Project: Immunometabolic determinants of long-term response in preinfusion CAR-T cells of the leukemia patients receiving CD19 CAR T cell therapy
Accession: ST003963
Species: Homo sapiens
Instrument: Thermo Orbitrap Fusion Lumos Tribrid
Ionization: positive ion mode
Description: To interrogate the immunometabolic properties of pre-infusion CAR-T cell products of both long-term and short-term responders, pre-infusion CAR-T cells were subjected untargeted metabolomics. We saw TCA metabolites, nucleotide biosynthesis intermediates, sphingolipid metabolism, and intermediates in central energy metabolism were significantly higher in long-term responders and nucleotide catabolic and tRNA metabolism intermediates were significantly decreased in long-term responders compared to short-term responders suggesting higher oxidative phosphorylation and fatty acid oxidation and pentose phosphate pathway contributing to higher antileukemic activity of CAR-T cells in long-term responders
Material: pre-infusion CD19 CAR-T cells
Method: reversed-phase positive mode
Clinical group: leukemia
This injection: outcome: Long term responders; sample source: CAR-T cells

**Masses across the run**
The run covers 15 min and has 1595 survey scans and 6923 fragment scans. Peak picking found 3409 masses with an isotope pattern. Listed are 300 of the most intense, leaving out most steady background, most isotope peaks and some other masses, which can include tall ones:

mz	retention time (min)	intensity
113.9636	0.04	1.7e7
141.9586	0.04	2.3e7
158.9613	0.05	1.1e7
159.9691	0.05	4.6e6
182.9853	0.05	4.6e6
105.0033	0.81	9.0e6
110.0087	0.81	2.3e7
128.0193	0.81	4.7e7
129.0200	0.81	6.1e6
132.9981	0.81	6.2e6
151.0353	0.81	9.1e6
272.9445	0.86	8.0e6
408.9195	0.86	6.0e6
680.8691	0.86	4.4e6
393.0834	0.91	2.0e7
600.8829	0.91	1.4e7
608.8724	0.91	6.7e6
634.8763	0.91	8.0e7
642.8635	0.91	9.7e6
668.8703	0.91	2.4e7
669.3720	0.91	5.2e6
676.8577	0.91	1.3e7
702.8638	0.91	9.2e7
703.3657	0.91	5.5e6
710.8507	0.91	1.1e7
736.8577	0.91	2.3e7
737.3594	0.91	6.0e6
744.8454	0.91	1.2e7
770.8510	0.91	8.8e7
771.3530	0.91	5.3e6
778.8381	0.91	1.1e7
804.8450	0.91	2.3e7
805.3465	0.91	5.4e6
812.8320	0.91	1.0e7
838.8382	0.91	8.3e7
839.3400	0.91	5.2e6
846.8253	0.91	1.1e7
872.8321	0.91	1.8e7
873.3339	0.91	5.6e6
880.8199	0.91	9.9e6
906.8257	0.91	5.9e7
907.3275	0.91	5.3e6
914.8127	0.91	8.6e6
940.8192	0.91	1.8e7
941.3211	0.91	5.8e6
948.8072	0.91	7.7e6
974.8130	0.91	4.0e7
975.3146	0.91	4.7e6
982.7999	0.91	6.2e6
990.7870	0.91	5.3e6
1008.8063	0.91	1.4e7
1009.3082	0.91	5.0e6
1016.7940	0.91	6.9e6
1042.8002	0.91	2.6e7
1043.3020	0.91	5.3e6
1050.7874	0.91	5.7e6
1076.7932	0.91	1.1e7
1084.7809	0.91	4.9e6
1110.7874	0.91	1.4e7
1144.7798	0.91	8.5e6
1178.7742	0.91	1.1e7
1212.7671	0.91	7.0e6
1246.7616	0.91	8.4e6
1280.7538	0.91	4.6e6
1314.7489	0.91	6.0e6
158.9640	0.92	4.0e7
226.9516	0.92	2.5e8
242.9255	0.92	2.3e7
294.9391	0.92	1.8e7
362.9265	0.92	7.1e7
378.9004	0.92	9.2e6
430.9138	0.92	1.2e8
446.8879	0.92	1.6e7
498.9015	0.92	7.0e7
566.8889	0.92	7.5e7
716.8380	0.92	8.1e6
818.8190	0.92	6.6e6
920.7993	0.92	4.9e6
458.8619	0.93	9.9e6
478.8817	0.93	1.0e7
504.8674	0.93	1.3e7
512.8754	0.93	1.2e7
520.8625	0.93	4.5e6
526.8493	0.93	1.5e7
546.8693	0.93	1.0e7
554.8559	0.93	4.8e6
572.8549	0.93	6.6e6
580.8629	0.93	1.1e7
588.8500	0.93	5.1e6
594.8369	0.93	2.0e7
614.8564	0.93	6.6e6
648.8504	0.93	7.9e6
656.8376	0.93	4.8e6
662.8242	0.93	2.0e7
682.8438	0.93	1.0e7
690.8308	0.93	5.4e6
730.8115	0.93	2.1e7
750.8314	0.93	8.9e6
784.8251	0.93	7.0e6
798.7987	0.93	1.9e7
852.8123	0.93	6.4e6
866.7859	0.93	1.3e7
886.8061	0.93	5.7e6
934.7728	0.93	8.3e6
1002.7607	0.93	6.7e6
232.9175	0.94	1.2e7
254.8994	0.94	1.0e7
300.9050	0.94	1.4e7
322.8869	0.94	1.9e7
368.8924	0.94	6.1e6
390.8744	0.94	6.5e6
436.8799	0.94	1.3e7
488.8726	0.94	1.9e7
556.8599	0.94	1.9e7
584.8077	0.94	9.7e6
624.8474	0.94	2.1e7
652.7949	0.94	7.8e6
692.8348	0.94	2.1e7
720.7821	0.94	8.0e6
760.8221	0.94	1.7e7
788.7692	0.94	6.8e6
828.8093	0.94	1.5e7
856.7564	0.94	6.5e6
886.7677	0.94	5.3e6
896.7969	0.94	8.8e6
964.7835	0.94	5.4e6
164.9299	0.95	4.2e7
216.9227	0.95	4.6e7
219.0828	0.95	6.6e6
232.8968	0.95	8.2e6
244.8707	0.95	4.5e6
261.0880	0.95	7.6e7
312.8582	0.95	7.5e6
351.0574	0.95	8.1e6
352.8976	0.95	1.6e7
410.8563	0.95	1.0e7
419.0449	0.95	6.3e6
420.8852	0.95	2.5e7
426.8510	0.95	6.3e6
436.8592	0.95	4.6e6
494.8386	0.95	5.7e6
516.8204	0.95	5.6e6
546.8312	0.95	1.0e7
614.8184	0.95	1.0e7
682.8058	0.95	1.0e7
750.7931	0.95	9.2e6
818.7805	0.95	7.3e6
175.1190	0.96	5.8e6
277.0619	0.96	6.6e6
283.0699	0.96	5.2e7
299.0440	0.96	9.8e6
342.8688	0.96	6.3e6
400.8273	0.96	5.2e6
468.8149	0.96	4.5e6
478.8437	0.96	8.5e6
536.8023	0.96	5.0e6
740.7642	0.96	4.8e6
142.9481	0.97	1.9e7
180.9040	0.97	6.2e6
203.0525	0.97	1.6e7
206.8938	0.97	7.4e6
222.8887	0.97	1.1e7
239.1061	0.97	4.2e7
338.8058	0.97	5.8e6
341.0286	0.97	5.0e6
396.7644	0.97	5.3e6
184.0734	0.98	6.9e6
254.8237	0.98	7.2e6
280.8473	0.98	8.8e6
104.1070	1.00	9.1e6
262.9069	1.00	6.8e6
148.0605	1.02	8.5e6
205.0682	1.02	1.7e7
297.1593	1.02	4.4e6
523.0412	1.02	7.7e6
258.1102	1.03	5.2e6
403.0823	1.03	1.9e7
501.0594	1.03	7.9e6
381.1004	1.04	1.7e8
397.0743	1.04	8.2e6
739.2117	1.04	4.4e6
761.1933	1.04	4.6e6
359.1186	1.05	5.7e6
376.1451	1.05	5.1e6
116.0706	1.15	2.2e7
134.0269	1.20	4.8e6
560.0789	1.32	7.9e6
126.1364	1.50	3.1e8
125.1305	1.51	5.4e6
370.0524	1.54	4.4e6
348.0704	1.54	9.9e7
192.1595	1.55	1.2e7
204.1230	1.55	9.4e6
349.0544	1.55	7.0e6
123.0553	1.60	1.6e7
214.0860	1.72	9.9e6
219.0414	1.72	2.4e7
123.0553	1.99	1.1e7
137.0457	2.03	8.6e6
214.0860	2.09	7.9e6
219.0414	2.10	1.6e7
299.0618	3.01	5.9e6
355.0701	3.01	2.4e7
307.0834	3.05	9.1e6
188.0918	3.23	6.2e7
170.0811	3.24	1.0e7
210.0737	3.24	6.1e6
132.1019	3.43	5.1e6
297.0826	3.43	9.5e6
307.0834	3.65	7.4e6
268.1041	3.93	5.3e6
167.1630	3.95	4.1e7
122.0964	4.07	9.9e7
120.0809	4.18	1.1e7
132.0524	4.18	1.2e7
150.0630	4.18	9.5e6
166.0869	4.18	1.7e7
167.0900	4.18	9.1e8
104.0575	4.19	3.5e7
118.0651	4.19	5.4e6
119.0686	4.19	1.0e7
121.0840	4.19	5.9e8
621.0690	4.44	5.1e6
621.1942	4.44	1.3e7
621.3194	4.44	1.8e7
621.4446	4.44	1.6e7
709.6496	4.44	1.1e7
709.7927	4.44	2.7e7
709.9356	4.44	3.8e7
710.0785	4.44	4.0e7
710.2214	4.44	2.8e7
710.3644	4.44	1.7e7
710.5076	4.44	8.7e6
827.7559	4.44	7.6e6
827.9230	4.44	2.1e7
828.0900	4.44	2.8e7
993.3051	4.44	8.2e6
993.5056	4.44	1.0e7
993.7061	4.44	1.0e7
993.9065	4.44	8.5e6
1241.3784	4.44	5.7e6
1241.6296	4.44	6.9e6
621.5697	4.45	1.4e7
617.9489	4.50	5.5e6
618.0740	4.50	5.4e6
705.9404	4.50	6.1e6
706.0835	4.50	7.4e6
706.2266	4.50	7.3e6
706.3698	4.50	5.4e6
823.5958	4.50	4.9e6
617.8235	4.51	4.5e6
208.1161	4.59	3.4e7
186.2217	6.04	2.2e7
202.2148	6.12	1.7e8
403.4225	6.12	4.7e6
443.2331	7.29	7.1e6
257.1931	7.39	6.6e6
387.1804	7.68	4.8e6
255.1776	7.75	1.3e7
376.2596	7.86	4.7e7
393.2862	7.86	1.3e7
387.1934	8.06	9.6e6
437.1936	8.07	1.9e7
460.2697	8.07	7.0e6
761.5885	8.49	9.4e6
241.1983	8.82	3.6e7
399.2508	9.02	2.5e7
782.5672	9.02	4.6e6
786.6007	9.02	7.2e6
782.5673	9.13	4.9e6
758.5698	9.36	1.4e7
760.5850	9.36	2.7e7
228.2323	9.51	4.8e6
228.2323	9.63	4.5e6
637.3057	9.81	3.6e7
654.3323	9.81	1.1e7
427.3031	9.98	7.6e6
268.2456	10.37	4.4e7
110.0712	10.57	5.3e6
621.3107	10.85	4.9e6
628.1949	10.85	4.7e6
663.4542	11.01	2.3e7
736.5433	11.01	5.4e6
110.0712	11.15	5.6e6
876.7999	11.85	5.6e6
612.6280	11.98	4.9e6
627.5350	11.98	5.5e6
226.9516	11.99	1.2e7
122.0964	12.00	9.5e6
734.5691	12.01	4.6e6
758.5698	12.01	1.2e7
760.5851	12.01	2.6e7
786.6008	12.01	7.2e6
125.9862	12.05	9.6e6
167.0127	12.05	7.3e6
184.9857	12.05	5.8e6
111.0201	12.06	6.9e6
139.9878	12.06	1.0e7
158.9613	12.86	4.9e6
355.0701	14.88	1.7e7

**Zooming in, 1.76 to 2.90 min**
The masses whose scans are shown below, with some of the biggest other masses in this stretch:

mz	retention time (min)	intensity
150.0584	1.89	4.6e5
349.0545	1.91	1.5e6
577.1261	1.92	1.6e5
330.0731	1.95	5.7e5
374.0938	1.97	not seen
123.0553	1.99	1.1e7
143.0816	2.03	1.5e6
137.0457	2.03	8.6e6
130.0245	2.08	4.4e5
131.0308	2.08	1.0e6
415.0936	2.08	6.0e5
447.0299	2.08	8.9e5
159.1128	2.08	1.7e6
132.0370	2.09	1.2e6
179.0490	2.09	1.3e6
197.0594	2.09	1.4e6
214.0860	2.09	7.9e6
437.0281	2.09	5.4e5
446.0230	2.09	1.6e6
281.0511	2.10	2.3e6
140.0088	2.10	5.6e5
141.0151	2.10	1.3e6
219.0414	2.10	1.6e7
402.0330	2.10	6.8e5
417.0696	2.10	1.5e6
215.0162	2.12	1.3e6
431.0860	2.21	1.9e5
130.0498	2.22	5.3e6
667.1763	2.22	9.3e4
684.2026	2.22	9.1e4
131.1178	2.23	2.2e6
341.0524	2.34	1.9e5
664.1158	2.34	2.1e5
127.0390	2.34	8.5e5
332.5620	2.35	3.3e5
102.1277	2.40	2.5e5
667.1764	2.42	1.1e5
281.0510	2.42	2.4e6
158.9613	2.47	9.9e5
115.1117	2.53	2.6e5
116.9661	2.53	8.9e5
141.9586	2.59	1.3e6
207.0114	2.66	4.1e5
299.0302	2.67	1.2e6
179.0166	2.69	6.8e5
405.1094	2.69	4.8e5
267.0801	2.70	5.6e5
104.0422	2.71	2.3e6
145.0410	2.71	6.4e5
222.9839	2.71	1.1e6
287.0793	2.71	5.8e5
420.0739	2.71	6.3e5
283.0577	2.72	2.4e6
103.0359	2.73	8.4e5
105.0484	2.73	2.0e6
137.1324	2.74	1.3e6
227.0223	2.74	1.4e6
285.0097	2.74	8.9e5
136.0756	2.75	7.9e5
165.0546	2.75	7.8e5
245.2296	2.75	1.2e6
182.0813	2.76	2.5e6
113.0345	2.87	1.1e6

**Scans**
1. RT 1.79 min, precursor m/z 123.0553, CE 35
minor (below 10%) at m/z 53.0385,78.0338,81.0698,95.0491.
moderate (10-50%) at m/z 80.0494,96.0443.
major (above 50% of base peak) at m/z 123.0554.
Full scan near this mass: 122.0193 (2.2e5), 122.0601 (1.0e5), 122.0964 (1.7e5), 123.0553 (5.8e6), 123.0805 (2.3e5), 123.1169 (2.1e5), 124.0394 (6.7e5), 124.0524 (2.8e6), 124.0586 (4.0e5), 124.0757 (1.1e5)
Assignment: [M+H]+ of Nicotinamide (C6H6N2O); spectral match. NC(=O)c1cccnc1 The spectrum does not separate it from Isonicotinamide (NC(=O)c1ccncc1).
Peaks:
m/z 53.0385 C4H5+ (C2H2N2O lost)
m/z 78.0338 C5H4N+ (CH3NO lost)
m/z 80.0494 C5H6N+ (HNCO lost)
m/z 96.0443 C5H6NO+ (HCN lost)
m/z 123.0554 precursor

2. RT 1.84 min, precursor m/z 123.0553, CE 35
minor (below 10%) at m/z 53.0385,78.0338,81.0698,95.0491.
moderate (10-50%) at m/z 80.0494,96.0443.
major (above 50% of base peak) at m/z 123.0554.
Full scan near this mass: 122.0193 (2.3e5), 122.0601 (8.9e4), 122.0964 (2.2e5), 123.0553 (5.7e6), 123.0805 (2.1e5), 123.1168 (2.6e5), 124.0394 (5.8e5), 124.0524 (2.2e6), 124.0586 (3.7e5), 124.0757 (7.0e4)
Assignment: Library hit: Nicotinamide; C6H6N2O; [M+H]+; NC(=O)c1cccnc1. The isomer Isonicotinamide (NC(=O)c1ccncc1) fits about as well.
Peaks:
m/z 53.0385 C4H5+ (C2H2N2O lost)
m/z 78.0338 C5H4N+ (CH3NO lost)
m/z 80.0494 C5H6N+ (HNCO lost)
m/z 96.0443 C5H6NO+ (HCN lost)
m/z 123.0554 precursor

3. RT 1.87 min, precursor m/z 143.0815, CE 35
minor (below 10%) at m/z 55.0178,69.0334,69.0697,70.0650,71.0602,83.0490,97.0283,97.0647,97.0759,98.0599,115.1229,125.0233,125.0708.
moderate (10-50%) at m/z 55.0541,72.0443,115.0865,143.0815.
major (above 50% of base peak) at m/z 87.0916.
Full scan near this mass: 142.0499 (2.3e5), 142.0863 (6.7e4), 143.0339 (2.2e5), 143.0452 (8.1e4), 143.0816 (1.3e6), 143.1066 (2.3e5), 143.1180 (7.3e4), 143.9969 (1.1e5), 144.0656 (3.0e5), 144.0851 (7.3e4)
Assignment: Composition C6H11N2O2+; not identified further. Estimated probability 0.99.
Peaks:
m/z 55.0178 C3H3O+ (C3H8N2O lost)
m/z 55.0541 C4H7+ (C2H4N2O2 lost)
m/z 69.0334 C4H5O+ (C2H6N2O lost)
m/z 69.0697 C5H9+ (CH2N2O2 lost)
m/z 70.0650 C4H8N+ (C2H3NO2 lost)
m/z 71.0602 C3H7N2+ (C3H4O2 lost)
m/z 72.0443 C3H6NO+ (C3H5NO lost)
m/z 83.0490 C5H7O+ (CH4N2O lost)
m/z 87.0916 C4H11N2+ (C2O2 lost)
m/z 97.0283 C5H5O2+ (CH6N2 lost)
m/z 97.0759 C5H9N2+ (CH2O2 lost)
m/z 98.0599 C5H8NO+ (CH3NO lost)
m/z 115.0865 C5H11N2O+ (CO lost)
m/z 125.0708 C6H9N2O+ (H2O lost)
m/z 143.0815 precursor

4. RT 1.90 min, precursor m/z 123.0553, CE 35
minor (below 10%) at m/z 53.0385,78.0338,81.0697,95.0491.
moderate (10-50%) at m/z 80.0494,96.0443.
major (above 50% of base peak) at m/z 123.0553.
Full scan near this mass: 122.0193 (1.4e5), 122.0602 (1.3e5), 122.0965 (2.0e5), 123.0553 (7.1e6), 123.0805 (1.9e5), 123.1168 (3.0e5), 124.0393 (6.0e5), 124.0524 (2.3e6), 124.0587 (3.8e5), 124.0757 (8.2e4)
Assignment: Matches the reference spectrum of Nicotinamide. Formula C6H6N2O, ion [M+H]+, structure NC(=O)c1cccnc1. Ambiguous: Isonicotinamide (NC(=O)c1ccncc1) fits too.
Peaks:
m/z 53.0385 C4H5+ (C2H2N2O lost)
m/z 78.0338 C5H4N+ (CH3NO lost)
m/z 80.0494 C5H6N+ (HNCO lost)
m/z 96.0443 C5H6NO+ (HCN lost)
m/z 123.0553 precursor

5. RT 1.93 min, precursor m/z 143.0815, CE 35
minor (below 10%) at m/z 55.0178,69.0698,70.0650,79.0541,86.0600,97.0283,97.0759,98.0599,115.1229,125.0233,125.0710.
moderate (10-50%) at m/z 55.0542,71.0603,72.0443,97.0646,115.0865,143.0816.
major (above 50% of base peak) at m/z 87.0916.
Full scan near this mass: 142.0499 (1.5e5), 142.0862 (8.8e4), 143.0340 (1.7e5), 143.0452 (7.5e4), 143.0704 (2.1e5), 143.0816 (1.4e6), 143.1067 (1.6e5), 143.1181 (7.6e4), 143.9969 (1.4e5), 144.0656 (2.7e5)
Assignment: Composition C6H11N2O2+; not identified further. Estimated probability 0.99.
Peaks:
m/z 55.0178 C3H3O+ (C3H8N2O lost)
m/z 55.0542 C4H7+ (C2H4N2O2 lost)
m/z 69.0698 C5H9+ (CH2N2O2 lost)
m/z 70.0650 C4H8N+ (C2H3NO2 lost)
m/z 71.0603 C3H7N2+ (C3H4O2 lost)
m/z 72.0443 C3H6NO+ (C3H5NO lost)
m/z 86.0600 C4H8NO+ (C2H3NO lost)
m/z 87.0916 C4H11N2+ (C2O2 lost)
m/z 97.0283 C5H5O2+ (CH6N2 lost)
m/z 97.0759 C5H9N2+ (CH2O2 lost)
m/z 98.0599 C5H8NO+ (CH3NO lost)
m/z 115.0865 C5H11N2O+ (CO lost)
m/z 125.0710 C6H9N2O+ (H2O lost)
m/z 143.0816 precursor

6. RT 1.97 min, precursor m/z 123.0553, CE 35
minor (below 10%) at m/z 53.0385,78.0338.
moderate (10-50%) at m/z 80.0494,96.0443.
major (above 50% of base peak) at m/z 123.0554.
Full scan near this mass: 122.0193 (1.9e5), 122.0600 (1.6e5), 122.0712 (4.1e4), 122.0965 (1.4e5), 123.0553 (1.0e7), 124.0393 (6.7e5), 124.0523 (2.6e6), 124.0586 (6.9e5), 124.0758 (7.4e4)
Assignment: Neutral formula C6H6N2O ([M+H]+); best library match Nicotinamide, SMILES NC(=O)c1cccnc1. Ambiguous: Isonicotinamide (NC(=O)c1ccncc1) fits too.
Peaks:
m/z 53.0385 C4H5+ (C2H2N2O lost)
m/z 78.0338 C5H4N+ (CH3NO lost)
m/z 80.0494 C5H6N+ (HNCO lost)
m/z 96.0443 C5H6NO+ (HCN lost)
m/z 123.0554 precursor

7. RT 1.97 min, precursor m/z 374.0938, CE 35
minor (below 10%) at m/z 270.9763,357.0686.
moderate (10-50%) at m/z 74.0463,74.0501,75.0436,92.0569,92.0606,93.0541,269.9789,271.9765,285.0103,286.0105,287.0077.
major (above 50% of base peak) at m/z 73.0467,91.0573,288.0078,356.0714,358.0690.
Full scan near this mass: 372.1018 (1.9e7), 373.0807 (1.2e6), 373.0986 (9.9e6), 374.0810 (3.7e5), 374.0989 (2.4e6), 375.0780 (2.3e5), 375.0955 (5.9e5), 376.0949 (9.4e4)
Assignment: Low-mass fragments fit 93.0541 C3H9O3+, 75.0436 C3H7O2+.

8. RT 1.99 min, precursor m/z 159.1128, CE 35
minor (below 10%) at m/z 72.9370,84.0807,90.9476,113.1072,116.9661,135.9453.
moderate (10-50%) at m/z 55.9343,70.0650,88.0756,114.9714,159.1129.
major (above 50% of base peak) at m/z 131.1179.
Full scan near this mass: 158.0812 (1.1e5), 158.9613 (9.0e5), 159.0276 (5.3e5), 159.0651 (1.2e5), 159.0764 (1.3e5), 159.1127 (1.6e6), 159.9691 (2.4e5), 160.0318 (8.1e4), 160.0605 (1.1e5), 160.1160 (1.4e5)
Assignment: [M+H]+ of C7H14N2O2; a weak lead is 4-(2-hydroxyethyl)piperazine-1-carbaldehyde, O=CN1CCN(CCO)CC1 or something close to it. Estimated probability 0.52. The spectrum may be mixed.
Candidates for C7H14N2O2 [M+H]+, with the chance of each:
4-(2-hydroxyethyl)piperazine-1-carbaldehyde, O=CN1CCN(CCO)CC1: 0.42
2-(2-hydroxyethyl)piperazine-1-carbaldehyde, O=CN1CCNCC1CCO: 0.03
something else: 0.55
Peaks:
m/z 70.0650 C4H8N+ (C3H7NO2 lost)
m/z 84.0807 C5H10N+ (C2H5NO2 lost)
m/z 88.0756 C4H10NO+ (C3H5NO lost)
m/z 113.1072 C6H13N2+ (CH2O2 lost)
m/z 131.1179 C6H15N2O+ (CO lost)
m/z 159.1129 precursor

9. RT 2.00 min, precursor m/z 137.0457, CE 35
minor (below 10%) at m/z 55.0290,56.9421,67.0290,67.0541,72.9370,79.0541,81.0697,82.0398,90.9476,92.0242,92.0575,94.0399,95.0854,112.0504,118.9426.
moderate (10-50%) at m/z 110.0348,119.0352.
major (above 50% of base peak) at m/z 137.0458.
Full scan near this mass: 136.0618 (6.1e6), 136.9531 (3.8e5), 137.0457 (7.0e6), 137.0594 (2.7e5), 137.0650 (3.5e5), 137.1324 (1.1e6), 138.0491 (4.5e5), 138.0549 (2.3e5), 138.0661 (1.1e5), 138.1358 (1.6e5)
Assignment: Composition C5H5N4O+; not identified further. Possibly formed in the source. Estimated probability 1.00.
Peaks:
m/z 55.0290 C2H3N2+ (C3H2N2O lost)
m/z 67.0290 C3H3N2+ (C2H2N2O lost)
m/z 82.0398 C3H4N3+ (C2HNO lost)
m/z 92.0242 C4H2N3+ (CH3NO lost)
m/z 94.0399 C4H4N3+ (HNCO lost)
m/z 110.0348 C4H4N3O+ (HCN lost)
m/z 119.0352 C5H3N4+ (H2O lost)
m/z 137.0458 precursor

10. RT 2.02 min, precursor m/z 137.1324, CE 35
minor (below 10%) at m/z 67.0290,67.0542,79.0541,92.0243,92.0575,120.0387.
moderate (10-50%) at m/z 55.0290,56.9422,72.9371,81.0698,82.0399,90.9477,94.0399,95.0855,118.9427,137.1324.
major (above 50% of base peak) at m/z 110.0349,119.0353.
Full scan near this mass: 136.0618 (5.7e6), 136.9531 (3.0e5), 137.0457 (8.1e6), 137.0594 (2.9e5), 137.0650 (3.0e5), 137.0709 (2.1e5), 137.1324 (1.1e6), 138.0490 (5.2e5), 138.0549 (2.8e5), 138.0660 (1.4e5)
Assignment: Composition C10H17+; not identified further. The spectrum may be mixed.

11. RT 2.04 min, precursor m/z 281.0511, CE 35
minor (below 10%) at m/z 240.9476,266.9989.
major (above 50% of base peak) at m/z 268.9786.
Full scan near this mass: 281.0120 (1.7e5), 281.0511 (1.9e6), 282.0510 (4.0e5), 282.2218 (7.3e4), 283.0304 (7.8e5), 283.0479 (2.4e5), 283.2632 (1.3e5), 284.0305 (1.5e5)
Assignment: Reads as inorganic or metal-containing ion. Estimated probability 0.80.

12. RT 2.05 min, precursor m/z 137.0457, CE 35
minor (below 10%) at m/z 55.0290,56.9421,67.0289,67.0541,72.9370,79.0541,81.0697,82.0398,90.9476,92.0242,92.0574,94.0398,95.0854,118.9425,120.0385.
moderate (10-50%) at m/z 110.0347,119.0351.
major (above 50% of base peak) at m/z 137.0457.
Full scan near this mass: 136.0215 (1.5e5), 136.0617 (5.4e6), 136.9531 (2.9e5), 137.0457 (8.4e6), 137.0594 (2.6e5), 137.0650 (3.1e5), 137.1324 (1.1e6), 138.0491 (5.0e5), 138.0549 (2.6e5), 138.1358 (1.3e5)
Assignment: Likely Hypoxanthine, Oc1ncnc2nc[nH]c12 or a close isomer (C5H4N4O, [M+H]+). Estimated probability 0.71.
Candidates for C5H4N4O [M+H]+, with the chance of each:
Hypoxanthine, Oc1ncnc2nc[nH]c12: 0.43
something else: 0.57
Peaks:
m/z 55.0290 C2H3N2+ (C3H2N2O lost)
m/z 67.0289 C3H3N2+ (C2H2N2O lost)
m/z 82.0398 C3H4N3+ (C2HNO lost)
m/z 92.0242 C4H2N3+ (CH3NO lost)
m/z 94.0398 C4H4N3+ (HNCO lost)
m/z 110.0347 C4H4N3O+ (HCN lost)
m/z 119.0351 C5H3N4+ (H2O lost)
m/z 137.0457 precursor

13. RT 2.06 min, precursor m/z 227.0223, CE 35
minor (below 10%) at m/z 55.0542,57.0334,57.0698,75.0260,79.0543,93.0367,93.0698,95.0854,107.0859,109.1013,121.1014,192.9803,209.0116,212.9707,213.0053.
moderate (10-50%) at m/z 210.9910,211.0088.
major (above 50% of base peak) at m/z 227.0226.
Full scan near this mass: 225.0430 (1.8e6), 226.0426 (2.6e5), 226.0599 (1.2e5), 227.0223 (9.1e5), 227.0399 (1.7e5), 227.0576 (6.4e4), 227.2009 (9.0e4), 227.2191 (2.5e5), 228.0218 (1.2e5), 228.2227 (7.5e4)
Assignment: Neutral losses: H2O to 209.0116. Low-mass fragments fit 79.0543 C6H7+, 57.0698 C4H9+, 57.0334 C3H5O+, 55.0542 C4H7+.

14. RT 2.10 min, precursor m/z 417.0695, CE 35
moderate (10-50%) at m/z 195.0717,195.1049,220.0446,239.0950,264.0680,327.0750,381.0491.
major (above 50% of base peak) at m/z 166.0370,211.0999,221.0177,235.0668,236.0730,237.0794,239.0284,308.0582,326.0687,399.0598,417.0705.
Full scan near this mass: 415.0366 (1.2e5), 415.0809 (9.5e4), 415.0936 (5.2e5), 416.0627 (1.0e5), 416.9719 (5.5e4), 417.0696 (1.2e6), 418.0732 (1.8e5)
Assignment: Neutral losses: H2O to 399.0598, 2 H2O to 381.0491.

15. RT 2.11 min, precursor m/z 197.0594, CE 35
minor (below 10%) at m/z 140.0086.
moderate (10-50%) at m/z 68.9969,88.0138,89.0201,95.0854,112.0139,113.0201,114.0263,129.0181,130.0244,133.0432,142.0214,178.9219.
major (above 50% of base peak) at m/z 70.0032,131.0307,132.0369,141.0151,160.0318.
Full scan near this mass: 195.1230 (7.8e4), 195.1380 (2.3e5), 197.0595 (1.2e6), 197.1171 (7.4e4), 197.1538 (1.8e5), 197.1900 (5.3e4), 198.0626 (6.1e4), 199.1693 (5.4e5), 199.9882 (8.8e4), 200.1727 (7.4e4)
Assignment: Unknown.

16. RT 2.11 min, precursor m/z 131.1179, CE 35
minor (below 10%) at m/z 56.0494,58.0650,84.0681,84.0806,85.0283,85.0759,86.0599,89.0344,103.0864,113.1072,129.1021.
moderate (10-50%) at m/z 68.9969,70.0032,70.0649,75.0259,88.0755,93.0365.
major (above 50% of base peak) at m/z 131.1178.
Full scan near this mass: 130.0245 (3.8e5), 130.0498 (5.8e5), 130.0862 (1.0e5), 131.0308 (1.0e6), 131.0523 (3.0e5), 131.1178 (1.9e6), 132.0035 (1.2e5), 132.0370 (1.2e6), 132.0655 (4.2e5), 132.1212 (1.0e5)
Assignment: Composition C6H15N2O+; not identified further. Possibly formed in the source.

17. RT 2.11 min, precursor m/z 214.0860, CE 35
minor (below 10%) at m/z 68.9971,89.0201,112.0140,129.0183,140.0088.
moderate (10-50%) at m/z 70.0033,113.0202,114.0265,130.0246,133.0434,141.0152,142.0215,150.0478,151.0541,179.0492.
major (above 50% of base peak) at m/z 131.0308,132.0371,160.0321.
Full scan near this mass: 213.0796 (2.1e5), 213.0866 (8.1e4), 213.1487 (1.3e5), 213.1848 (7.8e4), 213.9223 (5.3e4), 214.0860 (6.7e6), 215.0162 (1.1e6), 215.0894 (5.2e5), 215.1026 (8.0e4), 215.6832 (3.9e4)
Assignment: Neutral losses: H2O + NH3 to 179.0492.

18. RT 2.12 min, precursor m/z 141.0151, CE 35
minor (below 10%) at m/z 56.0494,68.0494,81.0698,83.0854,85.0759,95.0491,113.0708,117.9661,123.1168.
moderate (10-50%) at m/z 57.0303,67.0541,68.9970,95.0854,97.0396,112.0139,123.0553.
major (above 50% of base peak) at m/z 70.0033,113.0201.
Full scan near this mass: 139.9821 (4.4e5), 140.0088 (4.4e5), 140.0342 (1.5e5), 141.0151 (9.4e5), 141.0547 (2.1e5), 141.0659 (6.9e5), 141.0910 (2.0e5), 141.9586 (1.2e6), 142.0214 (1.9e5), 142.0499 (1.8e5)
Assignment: Neutral losses: CO to 113.0201. The spectrum may be mixed.

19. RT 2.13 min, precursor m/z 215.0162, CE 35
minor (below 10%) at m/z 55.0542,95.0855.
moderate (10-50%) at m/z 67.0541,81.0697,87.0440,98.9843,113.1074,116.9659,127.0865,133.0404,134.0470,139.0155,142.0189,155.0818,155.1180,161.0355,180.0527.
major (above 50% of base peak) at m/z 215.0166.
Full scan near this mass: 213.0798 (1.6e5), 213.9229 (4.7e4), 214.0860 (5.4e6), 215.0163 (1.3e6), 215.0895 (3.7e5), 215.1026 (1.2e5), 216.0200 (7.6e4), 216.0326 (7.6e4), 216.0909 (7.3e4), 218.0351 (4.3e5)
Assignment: Low-mass fragments fit 87.0440 C4H7O2+.

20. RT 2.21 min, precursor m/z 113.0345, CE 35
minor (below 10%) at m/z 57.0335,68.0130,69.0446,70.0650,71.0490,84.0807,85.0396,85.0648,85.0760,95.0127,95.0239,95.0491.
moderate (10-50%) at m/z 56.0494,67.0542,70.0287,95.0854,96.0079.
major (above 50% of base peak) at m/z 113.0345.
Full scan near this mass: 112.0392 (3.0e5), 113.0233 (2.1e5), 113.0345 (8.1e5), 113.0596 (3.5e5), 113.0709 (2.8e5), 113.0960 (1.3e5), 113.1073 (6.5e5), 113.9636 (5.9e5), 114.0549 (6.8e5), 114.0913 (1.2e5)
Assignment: Tentatively Uracil, O=c1cc[nH]c(=O)[nH]1 (C4H4N2O2, [M+H]+). Estimated probability 0.63. The spectrum may be mixed.
Candidates for C4H4N2O2 [M+H]+, with the chance of each:
Uracil, O=c1cc[nH]c(=O)[nH]1: 0.63
something else: 0.37
Peaks:
m/z 57.0335 C3H5O+ (CN2O lost)
m/z 68.0130 C3H2NO+ (CH3NO lost)
m/z 69.0446 C3H5N2+ (CO2 lost)
m/z 70.0287 C3H4NO+ (HNCO lost)
m/z 85.0396 C3H5N2O+ (CO lost)
m/z 95.0239 C4H3N2O+ (H2O lost)
m/z 96.0079 C4H2NO2+ (NH3 lost)
m/z 113.0345 precursor

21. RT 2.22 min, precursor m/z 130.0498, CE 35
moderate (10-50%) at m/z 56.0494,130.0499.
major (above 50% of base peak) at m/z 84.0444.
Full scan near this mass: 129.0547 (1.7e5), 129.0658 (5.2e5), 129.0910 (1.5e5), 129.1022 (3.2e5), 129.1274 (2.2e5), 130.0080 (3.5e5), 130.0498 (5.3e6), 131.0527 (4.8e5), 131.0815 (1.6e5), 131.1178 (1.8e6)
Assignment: C5H8NO3+; most likely C5H7NO3 as [M+H]+. No structure assigned. Estimated probability 0.77.
Candidates for C5H7NO3 [M+H]+, with the chance of each:
Pyroglutamic acid, O=C1CCC(C(=O)O)N1: 0.32
3-methyl-4-oxoazetidine-2-carboxylic acid, CC1C(=O)NC1C(=O)O: 0.08
4-Oxoproline, O=C1CNC(C(=O)O)C1: 0.08
1-pyrroline-3-hydroxy-5-carboxylic acid, O=C(O)C1CC(O)C=N1: 0.03
something else: 0.49
Peaks:
m/z 56.0494 C3H6N+ (C2H2O3 lost)
m/z 84.0444 C4H6NO+ (CH2O2 lost)
m/z 130.0499 precursor

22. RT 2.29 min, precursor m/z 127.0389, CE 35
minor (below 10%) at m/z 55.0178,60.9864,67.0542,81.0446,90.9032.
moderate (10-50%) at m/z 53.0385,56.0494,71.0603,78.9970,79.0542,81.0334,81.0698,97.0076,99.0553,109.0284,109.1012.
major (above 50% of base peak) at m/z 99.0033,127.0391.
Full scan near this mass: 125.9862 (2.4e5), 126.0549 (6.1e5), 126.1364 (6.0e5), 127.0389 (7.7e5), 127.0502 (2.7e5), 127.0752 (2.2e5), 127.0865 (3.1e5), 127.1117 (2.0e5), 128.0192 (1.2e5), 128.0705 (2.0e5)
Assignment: Best ion formula, uncertain: C6H7O3+. The spectrum may be mixed.

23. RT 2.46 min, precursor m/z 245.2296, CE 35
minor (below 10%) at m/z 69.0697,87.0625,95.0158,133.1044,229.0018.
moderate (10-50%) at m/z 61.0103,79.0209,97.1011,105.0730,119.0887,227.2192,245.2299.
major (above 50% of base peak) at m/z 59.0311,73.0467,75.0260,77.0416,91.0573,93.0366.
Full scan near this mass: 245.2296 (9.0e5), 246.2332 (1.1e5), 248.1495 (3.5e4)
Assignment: Neutral losses: H2O to 227.2192.

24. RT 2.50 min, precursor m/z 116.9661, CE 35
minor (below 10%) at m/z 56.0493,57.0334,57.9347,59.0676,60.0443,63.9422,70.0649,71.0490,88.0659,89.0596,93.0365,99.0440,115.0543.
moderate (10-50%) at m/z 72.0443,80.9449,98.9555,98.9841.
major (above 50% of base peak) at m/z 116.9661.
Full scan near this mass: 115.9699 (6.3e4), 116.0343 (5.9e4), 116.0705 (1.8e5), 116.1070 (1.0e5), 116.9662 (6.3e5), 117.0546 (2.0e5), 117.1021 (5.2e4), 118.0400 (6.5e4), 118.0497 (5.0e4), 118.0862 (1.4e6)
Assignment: Neutral losses: H2O to 98.9555, 2 H2O to 80.9449.

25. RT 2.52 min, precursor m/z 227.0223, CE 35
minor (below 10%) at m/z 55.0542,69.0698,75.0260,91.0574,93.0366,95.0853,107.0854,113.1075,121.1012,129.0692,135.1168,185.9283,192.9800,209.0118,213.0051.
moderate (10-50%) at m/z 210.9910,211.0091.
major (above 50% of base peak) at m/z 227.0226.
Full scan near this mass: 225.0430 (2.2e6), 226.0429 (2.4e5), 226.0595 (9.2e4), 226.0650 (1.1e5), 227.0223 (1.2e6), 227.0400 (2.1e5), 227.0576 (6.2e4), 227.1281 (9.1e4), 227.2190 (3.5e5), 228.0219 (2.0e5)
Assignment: Neutral losses: H2O to 209.0118. Low-mass fragments fit 69.0698 C5H9+, 55.0542 C4H7+.

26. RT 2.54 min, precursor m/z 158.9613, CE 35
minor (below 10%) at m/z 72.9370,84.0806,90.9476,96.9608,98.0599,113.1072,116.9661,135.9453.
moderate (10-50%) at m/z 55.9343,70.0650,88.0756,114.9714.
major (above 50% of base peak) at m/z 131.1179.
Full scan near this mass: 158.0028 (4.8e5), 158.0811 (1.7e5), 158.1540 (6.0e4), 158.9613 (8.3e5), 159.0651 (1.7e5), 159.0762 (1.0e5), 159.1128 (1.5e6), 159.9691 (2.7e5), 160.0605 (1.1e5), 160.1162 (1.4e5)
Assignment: Reads as salt cluster ion. Estimated probability 0.97. The spectrum may be mixed.

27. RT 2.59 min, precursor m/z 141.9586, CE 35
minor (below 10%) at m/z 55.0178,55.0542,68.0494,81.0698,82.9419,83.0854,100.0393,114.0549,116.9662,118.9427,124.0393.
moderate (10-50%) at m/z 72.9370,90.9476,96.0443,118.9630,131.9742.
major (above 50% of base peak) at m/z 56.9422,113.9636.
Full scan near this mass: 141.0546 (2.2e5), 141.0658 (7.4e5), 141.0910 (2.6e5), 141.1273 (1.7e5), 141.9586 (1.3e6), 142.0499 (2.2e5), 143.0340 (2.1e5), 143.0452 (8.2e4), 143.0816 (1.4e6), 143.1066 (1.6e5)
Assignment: Probably not a sample metabolite as such: iron adduct ion, FeC3H4NO2+. Estimated probability 0.97.

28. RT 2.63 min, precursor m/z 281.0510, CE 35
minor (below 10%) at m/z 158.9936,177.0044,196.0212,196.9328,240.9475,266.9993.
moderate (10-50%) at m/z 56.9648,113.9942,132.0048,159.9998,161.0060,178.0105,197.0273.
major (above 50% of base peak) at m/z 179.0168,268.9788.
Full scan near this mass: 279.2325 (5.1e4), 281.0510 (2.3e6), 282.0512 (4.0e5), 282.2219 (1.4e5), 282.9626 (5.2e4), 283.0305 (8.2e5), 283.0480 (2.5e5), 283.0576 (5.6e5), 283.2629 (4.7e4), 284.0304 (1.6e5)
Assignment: Reads as siloxane background ion. A better scan would help confirm this. Estimated probability 0.93.

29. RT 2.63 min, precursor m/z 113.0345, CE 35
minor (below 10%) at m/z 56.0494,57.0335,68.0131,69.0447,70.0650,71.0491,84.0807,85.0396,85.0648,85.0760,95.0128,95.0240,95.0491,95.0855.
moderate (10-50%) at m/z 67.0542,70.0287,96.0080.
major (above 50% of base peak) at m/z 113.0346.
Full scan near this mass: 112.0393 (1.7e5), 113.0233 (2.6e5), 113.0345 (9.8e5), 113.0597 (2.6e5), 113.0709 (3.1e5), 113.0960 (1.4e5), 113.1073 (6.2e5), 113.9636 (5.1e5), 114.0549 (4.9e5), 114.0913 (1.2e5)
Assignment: Tentatively Uracil, O=c1cc[nH]c(=O)[nH]1 (C4H4N2O2, [M+H]+). Estimated probability 0.65. The spectrum may be mixed.
Candidates for C4H4N2O2 [M+H]+, with the chance of each:
Uracil, O=c1cc[nH]c(=O)[nH]1: 0.65
something else: 0.35
Peaks:
m/z 57.0335 C3H5O+ (CN2O lost)
m/z 68.0131 C3H2NO+ (CH3NO lost)
m/z 69.0447 C3H5N2+ (CO2 lost)
m/z 70.0287 C3H4NO+ (HNCO lost)
m/z 85.0396 C3H5N2O+ (CO lost)
m/z 95.0240 C4H3N2O+ (H2O lost)
m/z 96.0080 C4H2NO2+ (NH3 lost)
m/z 113.0346 precursor

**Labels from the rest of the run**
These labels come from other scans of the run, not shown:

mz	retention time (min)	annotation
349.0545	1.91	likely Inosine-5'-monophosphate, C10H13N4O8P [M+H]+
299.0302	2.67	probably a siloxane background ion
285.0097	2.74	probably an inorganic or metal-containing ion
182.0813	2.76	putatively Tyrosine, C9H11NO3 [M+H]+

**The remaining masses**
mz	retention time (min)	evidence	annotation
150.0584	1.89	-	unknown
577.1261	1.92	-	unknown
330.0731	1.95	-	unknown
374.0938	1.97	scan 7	unknown
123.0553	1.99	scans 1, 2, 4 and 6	putatively Nicotinamide or an isomer, C6H6N2O [M+H]+
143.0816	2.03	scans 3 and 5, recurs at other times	C6H11N2O2+ (perhaps background, or a peak's tail)
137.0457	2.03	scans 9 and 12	likely Hypoxanthine or an isomer, C5H4N4O [M+H]+
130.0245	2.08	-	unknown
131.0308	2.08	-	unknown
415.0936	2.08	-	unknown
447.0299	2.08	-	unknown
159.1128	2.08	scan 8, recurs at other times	tentatively 4-(2-hydroxyethyl)piperazine-1-carbaldehyde or an isomer, C7H14N2O2 [M+H]+ (the spectrum may be mixed), usually a lab contaminant (perhaps background, or a peak's tail)
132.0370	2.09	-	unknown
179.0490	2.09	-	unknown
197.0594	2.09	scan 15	unknown
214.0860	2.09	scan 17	unknown
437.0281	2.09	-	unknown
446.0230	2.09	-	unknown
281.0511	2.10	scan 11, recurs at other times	probably an inorganic or metal-containing ion (perhaps background, or a peak's tail)
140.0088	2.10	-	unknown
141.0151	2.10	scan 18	unknown
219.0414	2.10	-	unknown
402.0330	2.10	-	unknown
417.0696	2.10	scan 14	unknown
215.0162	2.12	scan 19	unknown
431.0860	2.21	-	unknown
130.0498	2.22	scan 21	probably C5H7NO3 [M+H]+
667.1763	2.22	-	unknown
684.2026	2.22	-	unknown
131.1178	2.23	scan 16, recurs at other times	probably C6H15N2O+ (perhaps background, or a peak's tail)
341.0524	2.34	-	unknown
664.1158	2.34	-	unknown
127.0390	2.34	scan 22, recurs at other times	tentatively C6H7O3+ (the spectrum may be mixed) (perhaps background, or a peak's tail)
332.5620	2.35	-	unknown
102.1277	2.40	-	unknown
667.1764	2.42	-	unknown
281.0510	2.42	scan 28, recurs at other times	probably a siloxane background ion (perhaps background, or a peak's tail)
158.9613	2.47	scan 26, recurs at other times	probably a salt cluster ion (perhaps background, or a peak's tail)
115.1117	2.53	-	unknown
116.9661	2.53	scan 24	unknown
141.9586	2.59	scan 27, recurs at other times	probably an iron adduct ion (perhaps background, or a peak's tail)
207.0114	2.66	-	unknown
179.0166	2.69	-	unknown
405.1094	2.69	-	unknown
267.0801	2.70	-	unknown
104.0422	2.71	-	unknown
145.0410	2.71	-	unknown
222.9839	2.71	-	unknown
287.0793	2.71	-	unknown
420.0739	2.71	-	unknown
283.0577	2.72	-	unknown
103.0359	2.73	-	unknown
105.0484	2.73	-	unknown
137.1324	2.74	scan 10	probably C10H17+ (the spectrum may be mixed)
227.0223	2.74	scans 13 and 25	unknown
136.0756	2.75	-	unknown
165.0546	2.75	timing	probably [M+H-NH3]+ of the molecule that gives 182.0813 (putatively Tyrosine)
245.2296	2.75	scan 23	unknown
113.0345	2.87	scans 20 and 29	tentatively Uracil, C4H4N2O2 [M+H]+ (the spectrum may be mixed)

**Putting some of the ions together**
- At 2.76 min, 2 masses probably come from one molecule, putatively Tyrosine (C9H11NO3): 182.0813 [M+H]+ and 165.0546 [M+H-NH3]+.